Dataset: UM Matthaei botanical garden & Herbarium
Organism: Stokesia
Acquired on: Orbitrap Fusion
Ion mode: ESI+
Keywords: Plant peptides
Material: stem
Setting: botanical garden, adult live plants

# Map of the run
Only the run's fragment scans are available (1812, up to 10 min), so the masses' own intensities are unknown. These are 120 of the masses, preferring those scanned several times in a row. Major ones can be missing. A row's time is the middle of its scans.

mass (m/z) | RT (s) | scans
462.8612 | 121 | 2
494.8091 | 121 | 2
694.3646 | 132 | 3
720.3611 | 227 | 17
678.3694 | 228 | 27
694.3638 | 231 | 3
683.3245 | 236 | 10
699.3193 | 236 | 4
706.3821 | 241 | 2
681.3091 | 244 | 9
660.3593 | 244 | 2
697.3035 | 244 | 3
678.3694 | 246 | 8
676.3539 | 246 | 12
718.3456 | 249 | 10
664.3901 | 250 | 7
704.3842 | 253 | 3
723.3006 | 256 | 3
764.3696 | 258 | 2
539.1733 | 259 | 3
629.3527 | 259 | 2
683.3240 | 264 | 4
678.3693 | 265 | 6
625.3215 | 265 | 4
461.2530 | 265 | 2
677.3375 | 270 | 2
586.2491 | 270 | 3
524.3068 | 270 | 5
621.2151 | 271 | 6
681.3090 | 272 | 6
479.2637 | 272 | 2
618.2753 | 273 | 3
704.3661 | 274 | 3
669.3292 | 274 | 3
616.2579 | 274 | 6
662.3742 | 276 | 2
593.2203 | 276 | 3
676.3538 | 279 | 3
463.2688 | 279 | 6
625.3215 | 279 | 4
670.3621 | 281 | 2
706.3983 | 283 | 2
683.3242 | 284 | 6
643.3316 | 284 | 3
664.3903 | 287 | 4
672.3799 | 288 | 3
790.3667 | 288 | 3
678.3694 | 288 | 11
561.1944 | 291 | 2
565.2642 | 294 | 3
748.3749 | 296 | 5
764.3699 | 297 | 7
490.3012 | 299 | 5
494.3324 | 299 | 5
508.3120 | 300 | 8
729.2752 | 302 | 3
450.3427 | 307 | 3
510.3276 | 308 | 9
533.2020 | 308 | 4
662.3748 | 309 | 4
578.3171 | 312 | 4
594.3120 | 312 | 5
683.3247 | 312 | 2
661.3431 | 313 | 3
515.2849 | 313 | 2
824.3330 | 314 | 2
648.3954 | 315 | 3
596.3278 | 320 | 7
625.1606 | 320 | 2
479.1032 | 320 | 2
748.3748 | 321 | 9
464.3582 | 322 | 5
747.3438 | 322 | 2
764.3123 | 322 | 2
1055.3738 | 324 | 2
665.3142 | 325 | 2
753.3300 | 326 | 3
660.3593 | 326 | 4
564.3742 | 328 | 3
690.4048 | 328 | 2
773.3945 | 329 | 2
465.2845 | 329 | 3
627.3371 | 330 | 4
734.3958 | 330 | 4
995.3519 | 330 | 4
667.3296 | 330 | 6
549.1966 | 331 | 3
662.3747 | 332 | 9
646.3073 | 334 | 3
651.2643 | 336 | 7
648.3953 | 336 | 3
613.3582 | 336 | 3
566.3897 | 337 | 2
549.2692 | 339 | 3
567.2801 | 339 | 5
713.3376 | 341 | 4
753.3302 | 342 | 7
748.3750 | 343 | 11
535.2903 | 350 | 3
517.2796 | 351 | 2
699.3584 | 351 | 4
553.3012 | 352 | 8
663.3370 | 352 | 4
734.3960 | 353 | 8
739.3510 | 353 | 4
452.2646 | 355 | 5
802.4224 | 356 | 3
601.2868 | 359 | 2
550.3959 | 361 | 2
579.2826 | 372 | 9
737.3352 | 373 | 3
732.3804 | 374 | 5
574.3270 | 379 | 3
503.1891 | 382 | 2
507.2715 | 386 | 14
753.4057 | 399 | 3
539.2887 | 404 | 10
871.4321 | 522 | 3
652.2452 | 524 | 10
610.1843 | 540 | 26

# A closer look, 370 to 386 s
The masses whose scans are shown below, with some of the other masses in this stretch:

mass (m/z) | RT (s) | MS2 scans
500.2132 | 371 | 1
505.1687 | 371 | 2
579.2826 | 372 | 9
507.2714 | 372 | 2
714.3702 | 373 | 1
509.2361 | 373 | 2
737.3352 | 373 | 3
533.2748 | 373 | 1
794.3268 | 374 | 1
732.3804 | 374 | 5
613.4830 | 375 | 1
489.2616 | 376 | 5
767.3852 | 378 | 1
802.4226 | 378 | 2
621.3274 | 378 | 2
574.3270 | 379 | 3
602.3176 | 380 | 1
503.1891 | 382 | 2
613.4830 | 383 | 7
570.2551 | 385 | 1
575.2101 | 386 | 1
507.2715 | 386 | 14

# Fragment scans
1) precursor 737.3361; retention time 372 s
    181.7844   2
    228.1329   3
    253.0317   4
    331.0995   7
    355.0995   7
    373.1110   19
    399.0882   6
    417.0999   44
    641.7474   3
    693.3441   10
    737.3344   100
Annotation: C35H54NaO15+; most likely C35H54O15 as [M+Na]+. No structure assigned. Confidence 0.79.
Peak formulas, by exact mass: m/z 737.3344 C35H54NaO15+ precursor; m/z 693.3441 C34H54NaO13+ (loss of CO2); m/z 417.0999 C15H22NaO12+; m/z 373.1110 C14H22NaO10+; m/z 355.0995 C14H20NaO9+; m/z 331.0995 C12H20NaO9+; m/z 253.0317 C9H10NaO7+

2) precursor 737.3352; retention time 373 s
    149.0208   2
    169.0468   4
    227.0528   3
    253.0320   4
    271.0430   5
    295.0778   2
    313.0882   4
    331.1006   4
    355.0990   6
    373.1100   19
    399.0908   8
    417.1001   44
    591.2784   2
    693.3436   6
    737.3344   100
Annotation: C35H54NaO15+; most likely C35H54O15 as [M+Na]+. No structure assigned. Confidence 0.79.
Peak formulas, by exact mass: m/z 737.3344 C35H54NaO15+ precursor; m/z 693.3436 C34H54NaO13+ (loss of CO2); m/z 417.1001 C15H22NaO12+; m/z 373.1100 C14H22NaO10+; m/z 355.0990 C14H20NaO9+; m/z 331.1006 C12H20NaO9+; m/z 313.0882 C12H18NaO8+; m/z 295.0778 C12H16NaO7+; m/z 271.0430 C9H12NaO8+; m/z 253.0320 C9H10NaO7+; m/z 227.0528 C8H12NaO6+; m/z 169.0468 C6H10NaO4+

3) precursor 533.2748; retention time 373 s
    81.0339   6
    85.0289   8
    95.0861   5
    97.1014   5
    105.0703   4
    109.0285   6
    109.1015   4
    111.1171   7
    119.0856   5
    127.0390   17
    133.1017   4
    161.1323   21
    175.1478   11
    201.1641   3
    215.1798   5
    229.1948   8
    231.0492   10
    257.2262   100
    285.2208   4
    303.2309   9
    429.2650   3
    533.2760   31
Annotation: [M+H-H2O]+ of C29H42O10; a weak lead is C=C1CC23CCC4C(C)(C(=O)OC5OC(COC(=O)CC(=O)O)C(O)C(O)C5O)CCCC4(C)C2CCC1C3 or something close to it. Confidence 0.51.
Candidates for C29H42O10 [M+H-H2O]+, with the chance of each: 0.42 C=C1CC23CCC4C(C)(C(=O)OC5OC(COC(=O)CC(=O)O)C(O)C(O)C5O)CCCC4(C)C2CCC1C3; 0.06 C=C1CC23CCC4C(C)(C(=O)OC5OC(CO)C(O)C(O)C5OC(=O)CC(=O)O)CCCC4(C)C2CCC1C3; 0.52 none of these
Peak formulas, by exact mass: m/z 533.2760 C29H41O9+ precursor; m/z 303.2309 C20H31O2+; m/z 257.2262 C19H29+; m/z 231.0492 C9H11O7+; m/z 229.1948 C17H25+; m/z 215.1798 C16H23+; m/z 175.1478 C13H19+; m/z 161.1323 C12H17+; m/z 127.0390 C6H7O3+; m/z 119.0856 C9H11+; m/z 111.1171 C8H15+; m/z 109.1015 C8H13+; m/z 109.0285 C6H5O2+; m/z 105.0703 C8H9+; m/z 97.1014 C7H13+; m/z 95.0861 C7H11+; m/z 85.0289 C4H5O2+; m/z 81.0339 C5H5O+

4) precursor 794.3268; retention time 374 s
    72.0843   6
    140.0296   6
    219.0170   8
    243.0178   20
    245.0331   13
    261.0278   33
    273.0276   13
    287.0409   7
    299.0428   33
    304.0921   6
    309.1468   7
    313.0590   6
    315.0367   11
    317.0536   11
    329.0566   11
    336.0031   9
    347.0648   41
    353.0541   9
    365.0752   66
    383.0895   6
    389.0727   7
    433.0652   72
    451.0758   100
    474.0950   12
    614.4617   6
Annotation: Ion formula probably C38H52NO17+. This scan alone may not settle the call. Confidence 0.50.
Peak formulas, by exact mass: m/z 451.0758 C19H17NO12+•; m/z 389.0727 C15H17O12+; m/z 365.0752 C16H15NO9+•; m/z 347.0648 C16H13NO8+•; m/z 317.0536 C15H11NO7+•; m/z 315.0367 C12H11O10+; m/z 299.0428 C15H9NO6+•; m/z 287.0409 C11H11O9+; m/z 273.0276 C13H7NO6+•; m/z 261.0278 C12H7NO6+•; m/z 245.0331 C12H7NO5+•

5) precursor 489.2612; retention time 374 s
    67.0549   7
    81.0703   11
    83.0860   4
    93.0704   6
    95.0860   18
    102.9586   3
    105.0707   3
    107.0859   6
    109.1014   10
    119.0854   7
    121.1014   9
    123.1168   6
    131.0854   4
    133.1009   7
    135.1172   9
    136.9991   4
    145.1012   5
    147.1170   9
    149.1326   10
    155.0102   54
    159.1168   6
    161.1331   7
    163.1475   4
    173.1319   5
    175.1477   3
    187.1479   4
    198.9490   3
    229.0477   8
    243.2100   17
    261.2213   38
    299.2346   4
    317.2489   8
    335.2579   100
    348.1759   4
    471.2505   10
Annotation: Ion formula probably C24H42O8P+. Confidence 0.79. Class: Glycerophospholipids.
Peak formulas, by exact mass: m/z 471.2505 C24H40O7P+ (loss of H2O); m/z 335.2579 C21H35O3+; m/z 317.2489 C21H33O2+; m/z 261.2213 C18H29O+; m/z 243.2100 C18H27+; m/z 229.0477 C6H14O7P+; m/z 187.1479 C14H19+; m/z 173.1319 C13H17+; m/z 163.1475 C12H19+; m/z 161.1331 C12H17+; m/z 159.1168 C12H15+; m/z 155.0102 C3H8O5P+; m/z 149.1326 C11H17+; m/z 147.1170 C11H15+; m/z 145.1012 C11H13+; m/z 136.9991 C3H6O4P+; m/z 135.1172 C10H15+; m/z 133.1009 C10H13+; m/z 123.1168 C9H15+; m/z 121.1014 C9H13+; m/z 119.0854 C9H11+; m/z 109.1014 C8H13+; m/z 107.0859 C8H11+; m/z 95.0860 C7H11+; m/z 93.0704 C7H9+; m/z 81.0703 C6H9+; m/z 67.0549 C5H7+

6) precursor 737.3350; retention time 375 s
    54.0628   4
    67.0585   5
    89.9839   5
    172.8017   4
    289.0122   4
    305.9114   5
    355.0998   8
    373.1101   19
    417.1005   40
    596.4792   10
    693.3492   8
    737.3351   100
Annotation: C35H54NaO15+; most likely C35H54O15 as [M+Na]+. No structure assigned. Confidence 0.75.
Peak formulas, by exact mass: m/z 737.3351 C35H54NaO15+ precursor; m/z 693.3492 C34H54NaO13+ (loss of CO2); m/z 417.1005 C15H22NaO12+; m/z 373.1101 C14H22NaO10+; m/z 355.0998 C14H20NaO9+

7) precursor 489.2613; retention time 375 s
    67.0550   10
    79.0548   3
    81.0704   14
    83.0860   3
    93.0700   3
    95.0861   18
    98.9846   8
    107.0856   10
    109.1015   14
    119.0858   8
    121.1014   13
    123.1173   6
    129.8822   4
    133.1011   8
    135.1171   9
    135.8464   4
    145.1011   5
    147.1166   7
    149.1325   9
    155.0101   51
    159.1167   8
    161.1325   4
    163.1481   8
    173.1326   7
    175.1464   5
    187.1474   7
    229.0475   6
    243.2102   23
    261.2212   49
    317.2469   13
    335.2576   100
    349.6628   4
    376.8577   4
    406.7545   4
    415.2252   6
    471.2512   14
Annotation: Ion formula probably C24H42O8P+. Confidence 0.79. Class: Glycerophospholipids.
Peak formulas, by exact mass: m/z 471.2512 C24H40O7P+ (loss of H2O); m/z 415.2252 C21H36O6P+ (loss of C3H6O2); m/z 335.2576 C21H35O3+; m/z 317.2469 C21H33O2+; m/z 261.2212 C18H29O+; m/z 243.2102 C18H27+; m/z 229.0475 C6H14O7P+; m/z 187.1474 C14H19+; m/z 173.1326 C13H17+; m/z 163.1481 C12H19+; m/z 161.1325 C12H17+; m/z 159.1167 C12H15+; m/z 155.0101 C3H8O5P+; m/z 149.1325 C11H17+; m/z 147.1166 C11H15+; m/z 145.1011 C11H13+; m/z 135.1171 C10H15+; m/z 133.1011 C10H13+; m/z 123.1173 C9H15+; m/z 121.1014 C9H13+; m/z 119.0858 C9H11+; m/z 109.1015 C8H13+; m/z 107.0856 C8H11+; m/z 98.9846 H4O4P+; m/z 95.0861 C7H11+; m/z 81.0704 C6H9+; m/z 67.0550 C5H7+

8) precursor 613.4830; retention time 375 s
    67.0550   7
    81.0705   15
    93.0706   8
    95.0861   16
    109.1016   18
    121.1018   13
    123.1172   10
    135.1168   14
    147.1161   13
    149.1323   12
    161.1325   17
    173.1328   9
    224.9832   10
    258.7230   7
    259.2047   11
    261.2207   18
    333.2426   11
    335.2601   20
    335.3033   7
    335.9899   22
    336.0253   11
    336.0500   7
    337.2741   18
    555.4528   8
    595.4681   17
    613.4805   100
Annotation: Ion formula probably C39H65O5+. Confidence 0.81. Class: Glycerolipids.
Peak formulas, by exact mass: m/z 613.4805 C39H65O5+ precursor; m/z 337.2741 C21H37O3+; m/z 335.2601 C21H35O3+; m/z 333.2426 C21H33O3+; m/z 261.2207 C18H29O+; m/z 259.2047 C18H27O+; m/z 173.1328 C13H17+; m/z 161.1325 C12H17+; m/z 149.1323 C11H17+; m/z 147.1161 C11H15+; m/z 135.1168 C10H15+; m/z 123.1172 C9H15+; m/z 121.1018 C9H13+; m/z 109.1016 C8H13+; m/z 95.0861 C7H11+; m/z 93.0706 C7H9+; m/z 81.0705 C6H9+; m/z 67.0550 C5H7+

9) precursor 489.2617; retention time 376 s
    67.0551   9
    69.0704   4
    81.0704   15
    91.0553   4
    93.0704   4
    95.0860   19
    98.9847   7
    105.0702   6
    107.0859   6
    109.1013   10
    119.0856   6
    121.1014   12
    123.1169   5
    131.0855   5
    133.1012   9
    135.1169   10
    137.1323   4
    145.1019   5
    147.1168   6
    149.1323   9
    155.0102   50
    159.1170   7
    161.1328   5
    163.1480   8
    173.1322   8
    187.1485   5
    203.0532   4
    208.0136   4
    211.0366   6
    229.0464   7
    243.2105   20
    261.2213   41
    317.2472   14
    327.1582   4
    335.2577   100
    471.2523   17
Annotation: Ion formula probably C24H42O8P+. Confidence 0.79.
Peak formulas, by exact mass: m/z 471.2523 C24H40O7P+ (loss of H2O); m/z 335.2577 C21H35O3+; m/z 317.2472 C21H33O2+; m/z 261.2213 C18H29O+; m/z 243.2105 C18H27+; m/z 229.0464 C6H14O7P+; m/z 211.0366 C6H12O6P+; m/z 187.1485 C14H19+; m/z 173.1322 C13H17+; m/z 163.1480 C12H19+; m/z 161.1328 C12H17+; m/z 159.1170 C12H15+; m/z 155.0102 C3H8O5P+; m/z 149.1323 C11H17+; m/z 147.1168 C11H15+; m/z 145.1019 C11H13+; m/z 137.1323 C10H17+; m/z 135.1169 C10H15+; m/z 133.1012 C10H13+; m/z 131.0855 C10H11+; m/z 123.1169 C9H15+; m/z 121.1014 C9H13+; m/z 119.0856 C9H11+; m/z 109.1013 C8H13+; m/z 107.0859 C8H11+; m/z 105.0702 C8H9+; m/z 98.9847 H4O4P+; m/z 95.0860 C7H11+; m/z 93.0704 C7H9+; m/z 81.0704 C6H9+; m/z 69.0704 C5H9+; m/z 67.0551 C5H7+

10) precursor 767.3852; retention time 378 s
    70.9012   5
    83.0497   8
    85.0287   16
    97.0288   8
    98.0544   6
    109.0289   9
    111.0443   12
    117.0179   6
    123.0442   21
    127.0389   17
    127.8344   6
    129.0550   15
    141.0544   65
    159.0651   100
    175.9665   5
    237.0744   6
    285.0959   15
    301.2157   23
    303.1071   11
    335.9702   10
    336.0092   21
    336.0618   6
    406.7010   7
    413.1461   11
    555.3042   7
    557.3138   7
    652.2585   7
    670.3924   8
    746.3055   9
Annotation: Fragments with one fitting formula: 129.0550 C6H9O3+, 123.0442 C7H7O2+, 111.0443 C6H7O2+, 109.0289 C6H5O2+, 97.0288 C5H5O2+, 85.0287 C4H5O2+, 83.0497 C5H7O+.

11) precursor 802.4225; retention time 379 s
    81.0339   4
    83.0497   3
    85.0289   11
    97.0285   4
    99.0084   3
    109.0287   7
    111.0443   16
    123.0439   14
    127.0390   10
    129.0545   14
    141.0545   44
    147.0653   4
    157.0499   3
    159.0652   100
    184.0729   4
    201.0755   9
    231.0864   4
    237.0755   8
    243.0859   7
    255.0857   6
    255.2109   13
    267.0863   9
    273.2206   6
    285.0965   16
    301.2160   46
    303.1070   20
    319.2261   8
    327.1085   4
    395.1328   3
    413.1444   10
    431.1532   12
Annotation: C39H64NO16+; most likely C39H60O16 as [M+NH4]+. No structure assigned. Confidence 0.98. Class: Prenol lipids.
Peak formulas, by exact mass: m/z 431.1532 C19H27O11+; m/z 413.1444 C19H25O10+; m/z 319.2261 C20H31O3+; m/z 303.1070 C13H19O8+; m/z 301.2160 C20H29O2+; m/z 285.0965 C13H17O7+; m/z 273.2206 C19H29O+; m/z 267.0863 C13H15O6+; m/z 255.2109 C19H27+; m/z 255.0857 C12H15O6+; m/z 243.0859 C11H15O6+; m/z 237.0755 C12H13O5+; m/z 201.0755 C9H13O5+; m/z 159.0652 C7H11O4+; m/z 141.0545 C7H9O3+; m/z 129.0545 C6H9O3+; m/z 127.0390 C6H7O3+; m/z 123.0439 C7H7O2+; m/z 111.0443 C6H7O2+; m/z 109.0287 C6H5O2+; m/z 85.0289 C4H5O2+

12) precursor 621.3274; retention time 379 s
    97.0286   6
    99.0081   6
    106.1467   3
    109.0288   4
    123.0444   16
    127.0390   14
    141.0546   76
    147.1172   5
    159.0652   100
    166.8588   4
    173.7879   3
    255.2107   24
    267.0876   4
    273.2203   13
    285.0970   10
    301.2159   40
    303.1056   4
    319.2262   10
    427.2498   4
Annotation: Tentative formulas, best first: C33H49O11+ 0.65. The first would be C33H48O11 as [M+H]+. Assuming C33H49O11+: assigned product ions: 319.2262 C20H31O3+, 301.2159 C20H29O2+, 285.0970 C13H17O7+, 273.2203 C19H29O+, 255.2107 C19H27+, 159.0652 C7H11O4+, 147.1172 C11H15+, 141.0546 C7H9O3+, 127.0390 C6H7O3+, 123.0444 C7H7O2+, 109.0288 C6H5O2+, 99.0081 C4H3O3+, 97.0286 C5H5O2+.

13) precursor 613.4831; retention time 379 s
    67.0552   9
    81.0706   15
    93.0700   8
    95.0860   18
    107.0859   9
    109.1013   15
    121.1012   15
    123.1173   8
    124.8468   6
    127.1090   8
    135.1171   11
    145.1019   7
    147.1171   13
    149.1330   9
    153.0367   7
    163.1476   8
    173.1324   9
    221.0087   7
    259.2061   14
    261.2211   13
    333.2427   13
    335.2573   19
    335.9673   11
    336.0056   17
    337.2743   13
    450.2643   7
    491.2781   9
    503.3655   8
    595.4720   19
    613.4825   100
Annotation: Ion formula probably C39H65O5+.
Peak formulas, by exact mass: m/z 613.4825 C39H65O5+ precursor; m/z 595.4720 C39H63O4+ (loss of H2O); m/z 337.2743 C21H37O3+; m/z 335.2573 C21H35O3+; m/z 333.2427 C21H33O3+; m/z 261.2211 C18H29O+; m/z 259.2061 C18H27O+; m/z 173.1324 C13H17+; m/z 163.1476 C12H19+; m/z 149.1330 C11H17+; m/z 147.1171 C11H15+; m/z 145.1019 C11H13+; m/z 135.1171 C10H15+; m/z 123.1173 C9H15+; m/z 121.1012 C9H13+; m/z 109.1013 C8H13+; m/z 107.0859 C8H11+; m/z 95.0860 C7H11+; m/z 93.0700 C7H9+; m/z 81.0706 C6H9+; m/z 67.0552 C5H7+

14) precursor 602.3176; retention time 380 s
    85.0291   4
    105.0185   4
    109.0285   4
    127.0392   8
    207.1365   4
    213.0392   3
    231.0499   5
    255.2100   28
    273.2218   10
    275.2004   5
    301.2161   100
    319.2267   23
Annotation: C29H48NO12+; most likely C29H44O12 as [M+NH4]+. No structure assigned. Confidence 0.95.
Peak formulas, by exact mass: m/z 319.2267 C20H31O3+; m/z 301.2161 C20H29O2+; m/z 275.2004 C18H27O2+; m/z 273.2218 C19H29O+; m/z 255.2100 C19H27+; m/z 231.0499 C9H11O7+; m/z 127.0392 C6H7O3+; m/z 109.0285 C6H5O2+; m/z 105.0185 C3H5O4+

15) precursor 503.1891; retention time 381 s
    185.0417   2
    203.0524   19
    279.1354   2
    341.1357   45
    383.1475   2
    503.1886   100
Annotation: Ion formula C24H32NaO10+; adduct and structure open. Confidence 0.99.
Peak formulas, by exact mass: m/z 503.1886 C24H32NaO10+ precursor; m/z 341.1357 C18H22NaO5+; m/z 279.1354 C17H20NaO2+; m/z 203.0524 C6H12NaO6+; m/z 185.0417 C6H10NaO5+

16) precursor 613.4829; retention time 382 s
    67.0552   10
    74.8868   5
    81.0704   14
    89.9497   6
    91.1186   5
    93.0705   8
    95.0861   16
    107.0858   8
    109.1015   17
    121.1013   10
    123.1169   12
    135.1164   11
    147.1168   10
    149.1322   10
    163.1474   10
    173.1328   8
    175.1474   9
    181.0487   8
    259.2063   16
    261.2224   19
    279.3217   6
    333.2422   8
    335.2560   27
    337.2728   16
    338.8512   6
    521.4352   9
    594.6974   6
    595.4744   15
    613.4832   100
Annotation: Ion formula C39H65O5+; adduct and structure open. Confidence 1.00. Class: Glycerolipids.
Peak formulas, by exact mass: m/z 613.4832 C39H65O5+ precursor; m/z 595.4744 C39H63O4+ (loss of H2O); m/z 521.4352 C36H57O2+ (loss of C3H8O3); m/z 337.2728 C21H37O3+; m/z 333.2422 C21H33O3+; m/z 261.2224 C18H29O+; m/z 259.2063 C18H27O+; m/z 175.1474 C13H19+; m/z 173.1328 C13H17+; m/z 163.1474 C12H19+; m/z 149.1322 C11H17+; m/z 147.1168 C11H15+; m/z 135.1164 C10H15+; m/z 123.1169 C9H15+; m/z 121.1013 C9H13+; m/z 109.1015 C8H13+; m/z 107.0858 C8H11+; m/z 95.0861 C7H11+; m/z 93.0705 C7H9+; m/z 81.0704 C6H9+; m/z 67.0552 C5H7+

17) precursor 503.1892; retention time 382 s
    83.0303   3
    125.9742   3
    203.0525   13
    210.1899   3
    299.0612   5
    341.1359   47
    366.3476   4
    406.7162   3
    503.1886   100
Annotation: Ion formula probably C24H32NaO10+. Confidence 0.84.
Candidates for C24H32O10 [M+Na]+, with the chance of each: 0.09 CC1CCCC(=O)CCCC=Cc2cc(OC3OC(CO)C(O)C(O)C3O)cc(O)c2C(=O)O1; 0.07 CC1CCCC(=O)CCCC=Cc2cc(O)cc(OC3OC(CO)C(O)C(O)C3O)c2C(=O)O1; 0.05 COc1cc(CCc2cc(OC)c(OC)c(OC3OC(CO)C(O)C(O)C3O)c2)cc(OC)c1; 0.79 none of these
Peak formulas, by exact mass: m/z 503.1886 C24H32NaO10+ precursor; m/z 341.1359 C18H22NaO5+; m/z 203.0525 C6H12NaO6+

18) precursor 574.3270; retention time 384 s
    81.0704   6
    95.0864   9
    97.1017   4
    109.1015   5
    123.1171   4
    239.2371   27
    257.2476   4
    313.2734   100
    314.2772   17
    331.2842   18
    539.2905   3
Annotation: Tentatively the lipid SQMG 16:0 (C25H48O11S, [M+NH4]+). Confidence 0.58.
Peak formulas, by exact mass: m/z 331.2842 C19H39O4+; m/z 313.2734 C19H37O3+; m/z 257.2476 C16H33O2+; m/z 239.2371 C16H31O+; m/z 123.1171 C9H15+; m/z 109.1015 C8H13+; m/z 95.0864 C7H11+; m/z 81.0704 C6H9+

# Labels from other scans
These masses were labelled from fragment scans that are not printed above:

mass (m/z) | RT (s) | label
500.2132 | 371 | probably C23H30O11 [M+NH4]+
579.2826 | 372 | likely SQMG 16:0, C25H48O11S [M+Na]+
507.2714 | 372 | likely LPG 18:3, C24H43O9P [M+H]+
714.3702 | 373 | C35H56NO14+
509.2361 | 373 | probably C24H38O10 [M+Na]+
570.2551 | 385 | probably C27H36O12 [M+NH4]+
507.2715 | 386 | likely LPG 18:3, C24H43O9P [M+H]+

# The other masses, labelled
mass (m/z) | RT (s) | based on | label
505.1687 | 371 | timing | probably [M+Na]+ of the molecule that gives 500.2132 (C23H30O11)
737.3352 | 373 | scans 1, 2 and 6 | probably C35H54O15 [M+Na]+
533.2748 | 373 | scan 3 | tentatively C=C1CC23CCC4C(C)(C(=O)OC5OC(COC(=O)CC(=O)O)C(O)C(O)C5O)CCCC4(C)C2CCC1C3 or an isomer, C29H42O10 [M+H-H2O]+
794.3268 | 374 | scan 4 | tentatively C38H52NO17+
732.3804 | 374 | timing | probably [M+NH4]+ of the molecule that gives 737.3352 (C35H54O15)
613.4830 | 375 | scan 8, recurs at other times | tentatively C39H65O5+ (perhaps background, or a peak's tail)
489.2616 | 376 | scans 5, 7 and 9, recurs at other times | tentatively C24H42O8P+ (perhaps background, or a peak's tail)
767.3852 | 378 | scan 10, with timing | probably [M+H-H2O]+ of the molecule that gives 802.4226 (C39H60O16)
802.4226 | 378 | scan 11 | probably C39H60O16 [M+NH4]+
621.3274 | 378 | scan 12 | unassigned
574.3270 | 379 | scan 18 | tentatively SQMG 16:0, C25H48O11S [M+NH4]+
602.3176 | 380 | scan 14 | probably C29H44O12 [M+NH4]+
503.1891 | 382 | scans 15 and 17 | C24H32NaO10+
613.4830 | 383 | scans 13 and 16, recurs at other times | tentatively C39H65O5+ (perhaps background, or a peak's tail)
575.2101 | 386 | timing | probably [M+Na]+ of the molecule that gives 570.2551 (C27H36O12)

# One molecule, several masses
- At 371 s, 2 masses probably come from one molecule, C23H30O11: 500.2132 [M+NH4]+ and 505.1687 [M+Na]+.
- At 373 s, 2 masses probably come from one molecule, C35H54O15: 737.3352 [M+Na]+ and 732.3804 [M+NH4]+.
- At 378 s, 2 masses probably come from one molecule, C39H60O16: 802.4226 [M+NH4]+ and 767.3852 [M+H-H2O]+.
- At 385 s, 2 masses probably come from one molecule, C27H36O12: 570.2551 [M+NH4]+ and 575.2101 [M+Na]+.